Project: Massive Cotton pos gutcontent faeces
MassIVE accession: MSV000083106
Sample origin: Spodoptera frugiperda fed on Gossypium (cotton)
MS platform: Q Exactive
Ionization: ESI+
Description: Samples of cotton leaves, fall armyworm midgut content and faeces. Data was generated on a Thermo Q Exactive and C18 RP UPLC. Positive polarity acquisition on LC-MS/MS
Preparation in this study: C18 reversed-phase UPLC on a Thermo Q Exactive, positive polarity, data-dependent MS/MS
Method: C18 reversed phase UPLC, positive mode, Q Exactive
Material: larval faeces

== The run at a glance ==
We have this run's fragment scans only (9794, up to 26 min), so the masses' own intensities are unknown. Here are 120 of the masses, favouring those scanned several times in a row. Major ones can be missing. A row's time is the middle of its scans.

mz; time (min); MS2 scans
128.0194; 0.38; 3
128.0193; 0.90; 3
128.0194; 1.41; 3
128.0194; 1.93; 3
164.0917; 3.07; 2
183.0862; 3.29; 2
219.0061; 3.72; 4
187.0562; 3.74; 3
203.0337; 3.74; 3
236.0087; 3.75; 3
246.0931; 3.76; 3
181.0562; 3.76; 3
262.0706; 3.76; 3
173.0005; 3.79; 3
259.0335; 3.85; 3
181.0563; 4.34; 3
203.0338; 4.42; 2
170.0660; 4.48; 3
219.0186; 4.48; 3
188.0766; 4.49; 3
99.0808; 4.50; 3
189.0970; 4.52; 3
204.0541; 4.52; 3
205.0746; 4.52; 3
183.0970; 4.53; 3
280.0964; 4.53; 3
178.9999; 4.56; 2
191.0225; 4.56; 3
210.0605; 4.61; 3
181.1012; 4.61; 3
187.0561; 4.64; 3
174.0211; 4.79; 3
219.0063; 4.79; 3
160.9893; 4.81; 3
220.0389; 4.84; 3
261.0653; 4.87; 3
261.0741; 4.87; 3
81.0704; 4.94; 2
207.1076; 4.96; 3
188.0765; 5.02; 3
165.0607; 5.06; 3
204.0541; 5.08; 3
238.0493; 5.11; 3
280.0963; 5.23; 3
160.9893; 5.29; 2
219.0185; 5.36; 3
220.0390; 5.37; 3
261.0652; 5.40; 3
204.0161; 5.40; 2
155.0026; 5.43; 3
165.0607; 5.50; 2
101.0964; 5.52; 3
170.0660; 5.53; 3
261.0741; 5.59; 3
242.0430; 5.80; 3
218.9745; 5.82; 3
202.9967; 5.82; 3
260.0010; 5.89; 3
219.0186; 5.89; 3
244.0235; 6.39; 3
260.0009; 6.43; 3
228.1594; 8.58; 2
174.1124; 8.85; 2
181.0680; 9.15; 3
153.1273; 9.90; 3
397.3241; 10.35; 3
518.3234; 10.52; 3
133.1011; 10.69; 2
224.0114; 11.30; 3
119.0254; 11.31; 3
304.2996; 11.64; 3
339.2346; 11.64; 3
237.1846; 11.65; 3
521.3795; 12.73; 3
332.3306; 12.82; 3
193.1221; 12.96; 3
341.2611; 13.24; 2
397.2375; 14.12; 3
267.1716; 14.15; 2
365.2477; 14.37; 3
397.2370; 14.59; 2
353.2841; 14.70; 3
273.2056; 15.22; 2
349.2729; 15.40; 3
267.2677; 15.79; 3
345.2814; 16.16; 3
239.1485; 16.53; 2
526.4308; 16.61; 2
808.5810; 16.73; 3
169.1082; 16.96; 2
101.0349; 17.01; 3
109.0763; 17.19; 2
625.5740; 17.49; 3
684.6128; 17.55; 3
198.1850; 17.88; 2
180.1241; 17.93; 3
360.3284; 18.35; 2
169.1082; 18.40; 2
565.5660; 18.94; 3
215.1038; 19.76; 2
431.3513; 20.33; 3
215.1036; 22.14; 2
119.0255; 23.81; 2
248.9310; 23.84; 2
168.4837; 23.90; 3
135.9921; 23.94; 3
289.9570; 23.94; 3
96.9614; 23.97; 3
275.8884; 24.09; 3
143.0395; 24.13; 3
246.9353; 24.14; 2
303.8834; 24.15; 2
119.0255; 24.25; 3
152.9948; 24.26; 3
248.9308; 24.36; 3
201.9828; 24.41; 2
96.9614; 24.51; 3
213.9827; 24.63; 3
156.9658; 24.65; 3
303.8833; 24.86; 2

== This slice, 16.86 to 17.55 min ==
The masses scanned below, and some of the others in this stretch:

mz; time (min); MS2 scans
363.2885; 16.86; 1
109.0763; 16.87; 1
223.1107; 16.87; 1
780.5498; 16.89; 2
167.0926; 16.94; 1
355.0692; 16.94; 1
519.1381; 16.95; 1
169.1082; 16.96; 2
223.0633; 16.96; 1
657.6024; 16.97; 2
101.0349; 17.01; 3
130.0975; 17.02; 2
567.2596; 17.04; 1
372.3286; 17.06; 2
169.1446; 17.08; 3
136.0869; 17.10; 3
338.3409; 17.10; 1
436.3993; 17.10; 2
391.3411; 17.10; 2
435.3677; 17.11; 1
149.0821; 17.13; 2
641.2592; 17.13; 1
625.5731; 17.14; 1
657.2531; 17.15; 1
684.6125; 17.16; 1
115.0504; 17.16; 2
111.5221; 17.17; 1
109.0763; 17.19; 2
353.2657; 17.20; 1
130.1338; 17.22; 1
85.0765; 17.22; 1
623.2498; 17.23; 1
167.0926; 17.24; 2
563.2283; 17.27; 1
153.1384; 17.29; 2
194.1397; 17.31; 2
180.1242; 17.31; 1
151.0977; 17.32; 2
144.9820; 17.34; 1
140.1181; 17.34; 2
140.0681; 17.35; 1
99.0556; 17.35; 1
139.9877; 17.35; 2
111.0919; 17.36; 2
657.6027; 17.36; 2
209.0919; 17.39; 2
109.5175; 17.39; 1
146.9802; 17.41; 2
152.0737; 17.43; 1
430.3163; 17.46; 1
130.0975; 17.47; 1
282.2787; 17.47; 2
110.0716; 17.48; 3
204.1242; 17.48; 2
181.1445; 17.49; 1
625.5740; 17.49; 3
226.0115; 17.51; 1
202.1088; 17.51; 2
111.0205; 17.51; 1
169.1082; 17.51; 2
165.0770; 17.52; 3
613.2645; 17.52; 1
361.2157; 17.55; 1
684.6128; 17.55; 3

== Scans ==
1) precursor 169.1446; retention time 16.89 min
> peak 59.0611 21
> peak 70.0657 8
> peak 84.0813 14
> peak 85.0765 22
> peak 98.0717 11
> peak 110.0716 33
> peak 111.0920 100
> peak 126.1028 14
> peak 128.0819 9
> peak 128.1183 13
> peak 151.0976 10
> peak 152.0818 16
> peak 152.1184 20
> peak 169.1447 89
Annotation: Composition C8H17N4+; not identified further. Estimated probability 0.99.
Peak formulas, by exact mass:
- 169.1447 precursor
- 152.1184 C8H14N3+ (NH3 lost)
- 128.1183 C6H14N3+ (C2H3N lost)
- 126.1028 C6H12N3+ (C2H5N lost)
- 111.0920 C6H11N2+ (C2H6N2 lost)
- 110.0716 C5H8N3+ (C3H9N lost)
- 98.0717 C4H8N3+ (C4H9N lost)
- 85.0765 C4H9N2+ (C4H8N2 lost)
- 84.0813 C5H10N+ (C3H7N3 lost)
- 70.0657 C4H8N+ (C4H9N3 lost)
- 59.0611 C2H7N2+

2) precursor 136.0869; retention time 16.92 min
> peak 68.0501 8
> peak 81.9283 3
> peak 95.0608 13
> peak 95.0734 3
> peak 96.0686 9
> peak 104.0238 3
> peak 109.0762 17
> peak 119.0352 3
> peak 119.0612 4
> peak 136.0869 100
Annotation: Composition C7H10N3+; not identified further. Estimated probability 1.00.
Peak formulas, by exact mass:
- 136.0869 precursor
- 119.0612 C7H7N2+ (NH3 lost)
- 109.0762 C6H9N2+ (HCN lost)
- 95.0608 C5H7N2+ (C2H3N lost)
- 68.0501 C4H6N+ (C3H4N2 lost)

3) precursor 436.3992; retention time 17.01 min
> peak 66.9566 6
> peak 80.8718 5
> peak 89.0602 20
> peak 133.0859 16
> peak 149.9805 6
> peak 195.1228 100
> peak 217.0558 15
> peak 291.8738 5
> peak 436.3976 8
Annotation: C24H54NO5+; most likely C24H50O5 as [M+NH4]+. No structure assigned. Estimated probability 0.93. Class: Organooxygen compounds.
Peak formulas, by exact mass:
- 436.3976 precursor
- 195.1228 C8H19O5+
Candidates for C24H50O5 [M+NH4]+, with the chance of each:
- 2-[2-[2-(2-hexadecoxyethoxy)ethoxy]ethoxy]ethanol, CCCCCCCCCCCCCCCCOCCOCCOCCOCCO 0.51
- something else 0.49

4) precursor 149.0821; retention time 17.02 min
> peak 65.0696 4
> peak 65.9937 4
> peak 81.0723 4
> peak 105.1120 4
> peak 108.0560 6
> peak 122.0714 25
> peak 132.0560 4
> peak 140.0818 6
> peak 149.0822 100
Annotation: C7H9N4+; most likely C7H8N4 as [M+H]+. No structure assigned. Estimated probability 0.95.
Peak formulas, by exact mass:
- 149.0822 precursor
- 132.0560 C7H6N3+ (NH3 lost)
- 122.0714 C6H8N3+ (HCN lost)
- 108.0560 C5H6N3+ (C2H3N lost)
Candidates for C7H8N4 [M+H]+, with the chance of each:
- 3,6-dimethylpurine, Cc1ncn(C)c2ncnc1-2 0.12
- 4-methylpyrrolo[2,3-d]pyrimidin-4-amine, CC1(N)N=CN=C2N=CC=C21 0.04
- 2-methyl-5H-pyrrolo[2,3-b]pyrazin-7-amine, Cc1cnc2[nH]cc(N)c2n1 0.03
- something else 0.81

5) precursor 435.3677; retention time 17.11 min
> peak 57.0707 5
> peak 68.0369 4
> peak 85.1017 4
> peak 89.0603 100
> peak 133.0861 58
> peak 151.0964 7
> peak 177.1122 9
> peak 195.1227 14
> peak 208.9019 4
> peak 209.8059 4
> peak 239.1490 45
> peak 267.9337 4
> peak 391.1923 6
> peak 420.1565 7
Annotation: Tentatively CCCCCCCCCCCCCCOCCOCCOCCOCCOCCO or a related isomer (C24H50O6, [M+H]+). Estimated probability 0.52.
Peak formulas, by exact mass:
- 239.1490 C10H23O6+
- 195.1227 C8H19O5+
- 151.0964 C6H15O4+
- 57.0707 C4H9+

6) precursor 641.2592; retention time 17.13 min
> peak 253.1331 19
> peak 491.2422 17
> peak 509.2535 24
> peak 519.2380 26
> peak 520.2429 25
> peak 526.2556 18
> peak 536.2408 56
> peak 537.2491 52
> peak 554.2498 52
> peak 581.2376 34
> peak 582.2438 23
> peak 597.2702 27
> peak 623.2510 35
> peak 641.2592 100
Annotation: Tentative composition C35H37N4O8+.

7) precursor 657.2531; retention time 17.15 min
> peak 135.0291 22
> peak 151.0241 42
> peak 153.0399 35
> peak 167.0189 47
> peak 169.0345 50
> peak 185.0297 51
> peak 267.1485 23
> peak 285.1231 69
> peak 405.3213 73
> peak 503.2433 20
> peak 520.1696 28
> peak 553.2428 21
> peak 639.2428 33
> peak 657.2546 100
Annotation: Formula: undetermined. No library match.

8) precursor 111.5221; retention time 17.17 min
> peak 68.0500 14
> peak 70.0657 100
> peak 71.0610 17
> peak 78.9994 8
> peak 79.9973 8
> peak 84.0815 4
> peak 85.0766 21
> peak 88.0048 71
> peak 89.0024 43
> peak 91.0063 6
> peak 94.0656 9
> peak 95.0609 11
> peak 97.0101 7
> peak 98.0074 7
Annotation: Formula: undetermined. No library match.

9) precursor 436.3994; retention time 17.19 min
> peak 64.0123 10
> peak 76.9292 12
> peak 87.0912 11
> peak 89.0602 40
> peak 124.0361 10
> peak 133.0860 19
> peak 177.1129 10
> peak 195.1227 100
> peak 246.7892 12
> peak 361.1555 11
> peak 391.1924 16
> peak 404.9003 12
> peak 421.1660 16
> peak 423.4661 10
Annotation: C24H54NO5+; most likely C24H50O5 as [M+NH4]+. No structure assigned. Estimated probability 0.75.
Peak formulas, by exact mass:
- 195.1227 C8H19O5+
Candidates for C24H50O5 [M+NH4]+, with the chance of each:
- 2-[2-[2-(2-hexadecoxyethoxy)ethoxy]ethoxy]ethanol, CCCCCCCCCCCCCCCCOCCOCCOCCOCCO 0.38
- 1-[2-[2-[2-(2-octoxyethoxy)ethoxy]ethoxy]ethoxy]octane, CCCCCCCCOCCOCCOCCOCCOCCCCCCCC 0.04
- something else 0.58

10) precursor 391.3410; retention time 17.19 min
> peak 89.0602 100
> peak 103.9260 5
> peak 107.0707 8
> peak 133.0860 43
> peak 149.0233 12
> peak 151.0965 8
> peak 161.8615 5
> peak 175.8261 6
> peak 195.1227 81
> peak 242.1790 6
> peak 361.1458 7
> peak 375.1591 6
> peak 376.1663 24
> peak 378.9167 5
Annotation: [M+H]+ of C22H46O5; probably 2-[2-[2-(2-tetradecoxyethoxy)ethoxy]ethoxy]ethanol, CCCCCCCCCCCCCCOCCOCCOCCOCCO or a near isomer. Estimated probability 0.70.
Peak formulas, by exact mass:
- 195.1227 C8H19O5+
- 151.0965 C6H15O4+
- 107.0707 C4H11O3+

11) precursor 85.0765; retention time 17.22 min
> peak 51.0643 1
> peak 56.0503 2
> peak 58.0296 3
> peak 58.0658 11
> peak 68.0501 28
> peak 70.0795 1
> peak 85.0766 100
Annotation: Precursor loses NH3 to 68.0501, HCN to 58.0658. Fragments with one fitting formula: 68.0501 C4H6N+, 58.0658 C3H8N+, 56.0503 C3H6N+. Formula: undetermined. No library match.

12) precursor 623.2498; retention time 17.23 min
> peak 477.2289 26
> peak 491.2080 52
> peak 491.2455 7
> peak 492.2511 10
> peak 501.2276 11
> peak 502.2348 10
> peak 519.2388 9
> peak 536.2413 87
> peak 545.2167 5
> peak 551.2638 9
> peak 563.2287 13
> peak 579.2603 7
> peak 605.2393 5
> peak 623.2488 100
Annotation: Precursor loses C5H8O4 to 491.2080. Candidate ion formulas, none certain: C34H39O11+ 0.63. Top candidate: [M+H]+ of C34H38O11. Under C34H39O11+: assigned product ions: 605.2393 C34H37O10+, 579.2603 C33H39O9+, 563.2287 C32H35O9+, 551.2638 C32H39O8+, 545.2167 C32H33O8+, 519.2388 C31H35O7+, 501.2276 C31H33O6+, 491.2455 C30H35O6+, 491.2080 C29H31O7+, 477.2289 C29H33O6+. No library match.

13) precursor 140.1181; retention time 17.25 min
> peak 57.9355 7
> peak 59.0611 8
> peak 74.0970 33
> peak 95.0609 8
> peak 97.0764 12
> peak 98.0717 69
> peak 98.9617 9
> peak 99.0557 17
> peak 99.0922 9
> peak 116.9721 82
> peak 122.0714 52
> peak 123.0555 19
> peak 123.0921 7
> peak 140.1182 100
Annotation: Composition C7H14N3+; not identified further.

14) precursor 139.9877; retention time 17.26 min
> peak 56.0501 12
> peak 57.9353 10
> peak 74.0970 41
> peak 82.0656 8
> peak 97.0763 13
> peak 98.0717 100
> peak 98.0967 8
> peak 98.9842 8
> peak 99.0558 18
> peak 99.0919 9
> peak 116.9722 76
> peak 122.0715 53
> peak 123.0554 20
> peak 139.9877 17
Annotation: Formula: undetermined. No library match.

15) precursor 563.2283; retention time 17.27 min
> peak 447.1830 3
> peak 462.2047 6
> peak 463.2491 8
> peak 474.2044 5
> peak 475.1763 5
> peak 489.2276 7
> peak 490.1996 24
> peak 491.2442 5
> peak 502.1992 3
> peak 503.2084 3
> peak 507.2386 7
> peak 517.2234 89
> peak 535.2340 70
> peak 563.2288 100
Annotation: Precursor loses CO to 535.2340, CH2O2 to 517.2234. Candidate ion formulas, none certain: C32H35O9+ 0.78; C33H31N4O5+ 0.13. Top candidate: [M+H]+ of C32H34O9. Under C32H35O9+: fragments: 535.2340 C31H35O8+, 517.2234 C31H33O7+, 507.2386 C30H35O7+, 491.2442 C30H35O6+, 489.2276 C30H33O6+, 475.1763 C28H27O7+, 463.2491 C29H35O5+. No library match.

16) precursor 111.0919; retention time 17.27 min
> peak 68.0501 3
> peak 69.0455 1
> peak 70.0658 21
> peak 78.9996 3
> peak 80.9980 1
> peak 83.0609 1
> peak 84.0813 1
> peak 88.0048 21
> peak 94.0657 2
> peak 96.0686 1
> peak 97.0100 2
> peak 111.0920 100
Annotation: Composition C6H11N2+; not identified further.

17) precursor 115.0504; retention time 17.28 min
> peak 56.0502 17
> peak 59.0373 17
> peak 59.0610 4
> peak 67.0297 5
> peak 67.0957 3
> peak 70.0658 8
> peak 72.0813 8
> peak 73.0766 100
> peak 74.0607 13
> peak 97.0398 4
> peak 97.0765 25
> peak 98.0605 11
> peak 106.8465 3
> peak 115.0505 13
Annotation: Tentative composition C4H7N2O2+. This spectrum alone may not be enough to confirm it. Some main peaks are unassigned, so the spectrum may be mixed.

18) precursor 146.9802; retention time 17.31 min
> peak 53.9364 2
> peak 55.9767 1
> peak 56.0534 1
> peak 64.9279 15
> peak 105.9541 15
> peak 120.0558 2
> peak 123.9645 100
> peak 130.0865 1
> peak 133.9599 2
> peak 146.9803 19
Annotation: Reads as magnesium adduct ion (MgC2H4N2O2Cl+). Estimated probability 0.69.

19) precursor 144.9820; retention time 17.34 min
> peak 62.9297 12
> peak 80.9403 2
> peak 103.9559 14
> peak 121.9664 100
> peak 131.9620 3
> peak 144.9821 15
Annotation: Reads as inorganic or metal-containing ion. Estimated probability 0.80.

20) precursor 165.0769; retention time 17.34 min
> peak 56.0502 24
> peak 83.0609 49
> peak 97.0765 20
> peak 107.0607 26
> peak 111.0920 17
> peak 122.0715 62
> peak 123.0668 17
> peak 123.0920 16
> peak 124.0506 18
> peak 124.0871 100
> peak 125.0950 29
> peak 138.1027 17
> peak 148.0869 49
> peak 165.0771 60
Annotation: C7H9N4O+; most likely C7H8N4O as [M+H]+. No structure assigned. Estimated probability 0.86.
Peak formulas, by exact mass:
- 165.0771 precursor
- 124.0506 C5H6N3O+ (C2H3N lost)
- 123.0668 C5H7N4+ (C2H2O lost)
- 122.0715 C6H8N3+ (HNCO lost)
- 107.0607 C6H7N2+ (CH2N2O lost)
- 97.0765 C5H9N2+ (C2N2O lost)
- 83.0609 C4H7N2+ (C3H2N2O lost)
- 56.0502 C3H6N+

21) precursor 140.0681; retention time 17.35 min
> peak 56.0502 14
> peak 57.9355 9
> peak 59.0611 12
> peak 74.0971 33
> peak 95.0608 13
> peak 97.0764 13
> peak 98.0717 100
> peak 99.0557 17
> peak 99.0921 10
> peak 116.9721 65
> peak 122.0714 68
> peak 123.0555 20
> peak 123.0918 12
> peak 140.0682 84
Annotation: Fragments with one fitting formula: 99.0557 C4H7N2O+, 98.0717 C4H8N3+, 95.0608 C5H7N2+, 56.0502 C3H6N+. Formula: undetermined. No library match.

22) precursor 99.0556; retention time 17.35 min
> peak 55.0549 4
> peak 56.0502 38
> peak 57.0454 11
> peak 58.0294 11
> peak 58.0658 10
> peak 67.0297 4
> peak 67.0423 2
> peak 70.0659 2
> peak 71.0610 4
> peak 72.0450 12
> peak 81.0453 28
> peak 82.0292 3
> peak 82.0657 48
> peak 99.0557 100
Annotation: C4H7N2O+; most likely C4H6N2O as [M+H]+. No structure assigned. Estimated probability 0.91.
Peak formulas, by exact mass:
- 99.0557 precursor
- 82.0292 C4H4NO+ (NH3 lost)
- 81.0453 C4H5N2+ (H2O lost)
- 72.0450 C3H6NO+ (HCN lost)
- 71.0610 C3H7N2+ (CO lost)
- 67.0297 C3H3N2+ (CH4O lost)
- 58.0294 C2H4NO+ (C2H3N lost)
- 57.0454 C2H5N2+ (C2H2O lost)
- 56.0502 C3H6N+ (HNCO lost)

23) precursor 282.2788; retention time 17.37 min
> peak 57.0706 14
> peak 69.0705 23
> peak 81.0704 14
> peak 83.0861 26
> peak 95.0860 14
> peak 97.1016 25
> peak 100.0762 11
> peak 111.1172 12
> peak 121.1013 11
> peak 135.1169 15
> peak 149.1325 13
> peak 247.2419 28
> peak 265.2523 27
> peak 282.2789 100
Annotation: Tentatively the lipid FA 18:1 amide (C18H35NO, [M+H]+). Estimated probability 0.63.
Peak formulas, by exact mass:
- 282.2789 precursor
- 265.2523 C18H33O+ (NH3 lost)
- 247.2419 C18H31+ (H2O + NH3 lost)
- 149.1325 C11H17+
- 135.1169 C10H15+
- 121.1013 C9H13+
- 111.1172 C8H15+
- 100.0762 C5H10NO+
- 97.1016 C7H13+
- 95.0860 C7H11+
- 83.0861 C6H11+
- 81.0704 C6H9+
- 69.0705 C5H9+
- 57.0706 C4H9+

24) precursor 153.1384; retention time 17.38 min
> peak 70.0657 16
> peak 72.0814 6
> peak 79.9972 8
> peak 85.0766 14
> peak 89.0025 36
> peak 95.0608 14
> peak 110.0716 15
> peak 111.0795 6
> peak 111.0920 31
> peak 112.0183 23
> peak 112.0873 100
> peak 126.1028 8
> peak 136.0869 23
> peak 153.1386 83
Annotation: Composition C9H17N2+; not identified further. Another ion of the same compound would help confirm this.

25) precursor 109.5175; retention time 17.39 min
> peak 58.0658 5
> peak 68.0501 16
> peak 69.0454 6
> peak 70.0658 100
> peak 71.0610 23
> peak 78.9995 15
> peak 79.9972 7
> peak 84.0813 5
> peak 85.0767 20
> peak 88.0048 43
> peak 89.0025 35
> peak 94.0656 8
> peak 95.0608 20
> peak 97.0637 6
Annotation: Formula: undetermined. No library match.

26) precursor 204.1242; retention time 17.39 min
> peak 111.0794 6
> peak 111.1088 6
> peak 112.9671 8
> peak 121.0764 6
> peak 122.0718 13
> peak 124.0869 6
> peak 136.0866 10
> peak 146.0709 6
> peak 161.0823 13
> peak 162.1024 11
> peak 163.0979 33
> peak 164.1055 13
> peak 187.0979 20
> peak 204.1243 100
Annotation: Composition C10H14N5+; not identified further. Estimated probability 1.00.
Peak formulas, by exact mass:
- 204.1243 precursor
- 187.0979 C10H11N4+ (NH3 lost)
- 164.1055 C8H12N4+•
- 163.0979 C8H11N4+ (C2H3N lost)
- 162.1024 C9H12N3+ (CH2N2 lost)
- 161.0823 C8H9N4+ (C2H5N lost)
- 146.0709 C8H8N3+ (C2H6N2 lost)
- 136.0866 C7H10N3+ (C3H4N2 lost)
- 124.0869 C6H10N3+ (C4H4N2 lost)
- 122.0718 C6H8N3+ (C4H6N2 lost)
- 121.0764 C7H9N2+ (C3H5N3 lost)

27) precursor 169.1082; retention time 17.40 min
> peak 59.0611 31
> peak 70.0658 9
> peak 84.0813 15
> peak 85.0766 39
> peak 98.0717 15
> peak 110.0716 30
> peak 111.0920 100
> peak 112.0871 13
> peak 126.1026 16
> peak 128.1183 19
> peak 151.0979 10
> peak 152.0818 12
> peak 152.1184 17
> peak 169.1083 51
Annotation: Composition C7H13N4O+; not identified further. Estimated probability 0.98.
Peak formulas, by exact mass:
- 169.1083 precursor
- 152.0818 C7H10N3O+ (NH3 lost)
- 151.0979 C7H11N4+ (H2O lost)
- 126.1026 C6H12N3+ (HNCO lost)
- 112.0871 C5H10N3+ (C2H3NO lost)
- 111.0920 C6H11N2+ (CH2N2O lost)
- 110.0716 C5H8N3+ (C2H5NO lost)
- 98.0717 C4H8N3+ (C3H5NO lost)
- 85.0766 C4H9N2+ (C3H4N2O lost)
- 84.0813 C5H10N+ (C2H3N3O lost)
- 70.0658 C4H8N+ (C3H5N3O lost)
- 59.0611 C2H7N2+

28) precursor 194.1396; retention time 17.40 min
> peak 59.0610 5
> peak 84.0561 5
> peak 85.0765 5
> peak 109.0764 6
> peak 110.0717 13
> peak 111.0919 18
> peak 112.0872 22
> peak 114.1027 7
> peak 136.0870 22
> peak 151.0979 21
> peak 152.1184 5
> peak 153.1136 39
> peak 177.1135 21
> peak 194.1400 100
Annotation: Composition C9H16N5+; not identified further. Estimated probability 1.00.
Peak formulas, by exact mass:
- 194.1400 precursor
- 153.1136 C7H13N4+ (C2H3N lost)
- 152.1184 C8H14N3+ (CH2N2 lost)
- 151.0979 C7H11N4+ (C2H5N lost)
- 136.0870 C7H10N3+ (C2H6N2 lost)
- 114.1027 C5H12N3+ (C4H4N2 lost)
- 112.0872 C5H10N3+ (C4H6N2 lost)
- 111.0919 C6H11N2+ (C3H5N3 lost)
- 110.0717 C5H8N3+ (C4H8N2 lost)
- 109.0764 C6H9N2+ (C3H7N3 lost)
- 85.0765 C4H9N2+
- 84.0561 C3H6N3+
- 59.0610 C2H7N2+

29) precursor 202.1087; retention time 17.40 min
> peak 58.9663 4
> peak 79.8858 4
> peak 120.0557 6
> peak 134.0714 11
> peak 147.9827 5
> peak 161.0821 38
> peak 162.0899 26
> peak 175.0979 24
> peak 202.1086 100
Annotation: Composition C10H12N5+; not identified further. Estimated probability 0.99.
Peak formulas, by exact mass:
- 202.1086 precursor
- 175.0979 C9H11N4+ (HCN lost)
- 162.0899 C8H10N4+•
- 161.0821 C8H9N4+ (C2H3N lost)
- 134.0714 C7H8N3+ (C3H4N2 lost)
- 120.0557 C6H6N3+ (C4H6N2 lost)

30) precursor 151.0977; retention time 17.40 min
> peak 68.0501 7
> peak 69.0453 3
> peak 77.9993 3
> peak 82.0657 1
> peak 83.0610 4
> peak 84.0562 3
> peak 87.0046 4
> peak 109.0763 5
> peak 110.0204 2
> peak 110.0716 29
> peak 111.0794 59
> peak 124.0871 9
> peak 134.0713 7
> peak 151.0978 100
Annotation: Composition C7H11N4+; not identified further. Estimated probability 0.99.
Peak formulas, by exact mass:
- 151.0978 precursor
- 134.0713 C7H8N3+ (NH3 lost)
- 124.0871 C6H10N3+ (HCN lost)
- 110.0716 C5H8N3+ (C2H3N lost)
- 109.0763 C6H9N2+ (CH2N2 lost)
- 84.0562 C3H6N3+ (C4H5N lost)
- 83.0610 C4H7N2+ (C3H4N2 lost)
- 69.0453 C3H5N2+ (C4H6N2 lost)
- 68.0501 C4H6N+ (C3H5N3 lost)

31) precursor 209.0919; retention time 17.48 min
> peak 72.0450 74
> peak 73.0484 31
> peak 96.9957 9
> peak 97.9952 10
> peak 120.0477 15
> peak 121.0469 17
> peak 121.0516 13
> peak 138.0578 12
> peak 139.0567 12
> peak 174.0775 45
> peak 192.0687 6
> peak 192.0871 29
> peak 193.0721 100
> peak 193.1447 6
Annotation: Tentative composition C10H13N2O3+. This spectrum alone may not be enough to confirm it.

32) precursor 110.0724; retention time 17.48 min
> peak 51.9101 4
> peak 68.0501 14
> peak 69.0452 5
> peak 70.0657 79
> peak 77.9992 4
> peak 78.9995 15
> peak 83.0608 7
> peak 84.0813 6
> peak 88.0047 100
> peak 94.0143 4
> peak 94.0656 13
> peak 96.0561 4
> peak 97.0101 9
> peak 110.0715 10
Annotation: C5H8N3+; most likely C5H7N3 as [M+H]+. No structure assigned. Some main peaks are unassigned, so the spectrum may be mixed.

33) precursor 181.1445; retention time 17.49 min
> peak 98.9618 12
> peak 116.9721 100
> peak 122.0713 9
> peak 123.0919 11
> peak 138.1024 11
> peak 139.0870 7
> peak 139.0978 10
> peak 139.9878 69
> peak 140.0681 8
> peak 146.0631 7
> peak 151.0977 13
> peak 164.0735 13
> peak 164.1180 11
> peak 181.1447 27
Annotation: Composition C9H17N4+; not identified further. Another ion of the same compound would help confirm this. Some main peaks are unassigned, so the spectrum may be mixed.

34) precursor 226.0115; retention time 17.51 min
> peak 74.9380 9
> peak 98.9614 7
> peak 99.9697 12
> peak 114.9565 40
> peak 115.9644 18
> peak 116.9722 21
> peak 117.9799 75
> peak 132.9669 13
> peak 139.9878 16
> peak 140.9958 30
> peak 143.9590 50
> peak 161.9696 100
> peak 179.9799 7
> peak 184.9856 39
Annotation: Reads as inorganic or metal-containing ion. Estimated probability 0.80.

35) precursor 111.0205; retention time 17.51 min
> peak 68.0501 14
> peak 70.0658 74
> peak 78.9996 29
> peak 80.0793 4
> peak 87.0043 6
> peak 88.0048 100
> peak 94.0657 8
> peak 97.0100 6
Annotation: Formula: undetermined. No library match.

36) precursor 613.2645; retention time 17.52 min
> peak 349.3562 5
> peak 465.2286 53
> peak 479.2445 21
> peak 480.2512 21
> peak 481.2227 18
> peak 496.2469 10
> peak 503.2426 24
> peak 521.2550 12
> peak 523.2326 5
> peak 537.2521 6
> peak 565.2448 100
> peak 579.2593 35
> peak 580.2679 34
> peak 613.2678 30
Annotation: Precursor loses C5H8O4 to 481.2227. Candidate ion formulas, none certain: C33H41O11+ 0.76. Top candidate: [M+H]+ of C33H40O11. Under C33H41O11+: peaks explained: 565.2448 C32H37O9+, 537.2521 C31H37O8+, 523.2326 C30H35O8+, 521.2550 C31H37O7+, 503.2426 C31H35O6+, 481.2227 C28H33O7+, 479.2445 C29H35O6+, 465.2286 C28H33O6+. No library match.

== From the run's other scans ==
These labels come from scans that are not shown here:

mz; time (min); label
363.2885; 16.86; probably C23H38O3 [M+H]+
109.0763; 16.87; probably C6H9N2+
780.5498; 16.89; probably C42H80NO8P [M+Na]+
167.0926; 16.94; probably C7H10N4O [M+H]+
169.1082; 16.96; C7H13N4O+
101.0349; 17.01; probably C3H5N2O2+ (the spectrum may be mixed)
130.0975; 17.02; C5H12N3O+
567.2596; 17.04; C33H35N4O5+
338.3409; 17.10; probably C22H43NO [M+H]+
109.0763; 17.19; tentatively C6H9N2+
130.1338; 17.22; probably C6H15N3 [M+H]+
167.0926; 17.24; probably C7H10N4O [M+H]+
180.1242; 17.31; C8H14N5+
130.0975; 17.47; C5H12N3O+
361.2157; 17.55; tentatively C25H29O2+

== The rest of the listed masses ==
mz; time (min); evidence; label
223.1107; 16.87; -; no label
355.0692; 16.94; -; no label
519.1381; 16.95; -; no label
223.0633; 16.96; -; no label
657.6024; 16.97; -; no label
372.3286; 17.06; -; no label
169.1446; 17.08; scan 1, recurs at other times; C8H17N4+ (perhaps background, or a peak's tail)
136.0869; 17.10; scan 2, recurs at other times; C7H10N3+ (perhaps background, or a peak's tail)
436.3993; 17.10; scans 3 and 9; probably C24H50O5 [M+NH4]+
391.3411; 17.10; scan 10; likely 2-[2-[2-(2-tetradecoxyethoxy)ethoxy]ethoxy]ethanol or an isomer, C22H46O5 [M+H]+, usually a lab contaminant
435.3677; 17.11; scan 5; tentatively CCCCCCCCCCCCCCOCCOCCOCCOCCOCCO or an isomer, C24H50O6 [M+H]+, usually a lab contaminant
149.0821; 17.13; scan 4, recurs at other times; probably C7H8N4 [M+H]+ (perhaps background, or a peak's tail)
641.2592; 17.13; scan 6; tentatively C35H37N4O8+
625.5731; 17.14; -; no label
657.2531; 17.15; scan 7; no label
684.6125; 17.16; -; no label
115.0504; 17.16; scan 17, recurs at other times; tentatively C4H7N2O2+ (the spectrum may be mixed) (perhaps background, or a peak's tail)
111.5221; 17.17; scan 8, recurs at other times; no label (perhaps background, or a peak's tail)
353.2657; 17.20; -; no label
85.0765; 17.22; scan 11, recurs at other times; no label (perhaps background, or a peak's tail)
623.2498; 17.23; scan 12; no label
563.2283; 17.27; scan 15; no label
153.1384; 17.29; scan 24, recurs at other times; probably C9H17N2+ (perhaps background, or a peak's tail)
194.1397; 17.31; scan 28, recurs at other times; C9H16N5+ (perhaps background, or a peak's tail)
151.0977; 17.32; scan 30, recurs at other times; C7H11N4+ (perhaps background, or a peak's tail)
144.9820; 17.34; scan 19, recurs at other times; probably an inorganic or metal-containing ion (perhaps background, or a peak's tail)
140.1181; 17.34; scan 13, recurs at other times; probably C7H14N3+ (perhaps background, or a peak's tail)
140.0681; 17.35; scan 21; no label
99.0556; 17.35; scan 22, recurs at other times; probably C4H6N2O [M+H]+ (perhaps background, or a peak's tail)
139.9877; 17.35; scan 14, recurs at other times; no label (perhaps background, or a peak's tail)
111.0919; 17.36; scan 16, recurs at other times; probably C6H11N2+ (perhaps background, or a peak's tail)
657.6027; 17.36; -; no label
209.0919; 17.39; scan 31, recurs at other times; tentatively C10H13N2O3+ (perhaps background, or a peak's tail)
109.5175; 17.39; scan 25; no label
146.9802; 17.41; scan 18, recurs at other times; probably a magnesium adduct ion (perhaps background, or a peak's tail)
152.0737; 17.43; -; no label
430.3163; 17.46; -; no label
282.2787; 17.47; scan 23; tentatively FA 18:1 amide, C18H35NO [M+H]+, usually a lab contaminant
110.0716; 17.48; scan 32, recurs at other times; probably C5H7N3 [M+H]+ (the spectrum may be mixed) (perhaps background, or a peak's tail)
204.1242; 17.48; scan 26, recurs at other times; C10H14N5+ (perhaps background, or a peak's tail)
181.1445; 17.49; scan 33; probably C9H17N4+ (the spectrum may be mixed)
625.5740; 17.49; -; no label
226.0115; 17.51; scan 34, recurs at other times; probably an inorganic or metal-containing ion (perhaps background, or a peak's tail)
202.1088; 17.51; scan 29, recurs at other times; C10H12N5+ (perhaps background, or a peak's tail)
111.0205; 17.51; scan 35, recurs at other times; no label (perhaps background, or a peak's tail)
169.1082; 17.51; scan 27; C7H13N4O+
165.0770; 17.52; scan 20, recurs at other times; probably C7H8N4O [M+H]+ (perhaps background, or a peak's tail)
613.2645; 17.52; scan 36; no label
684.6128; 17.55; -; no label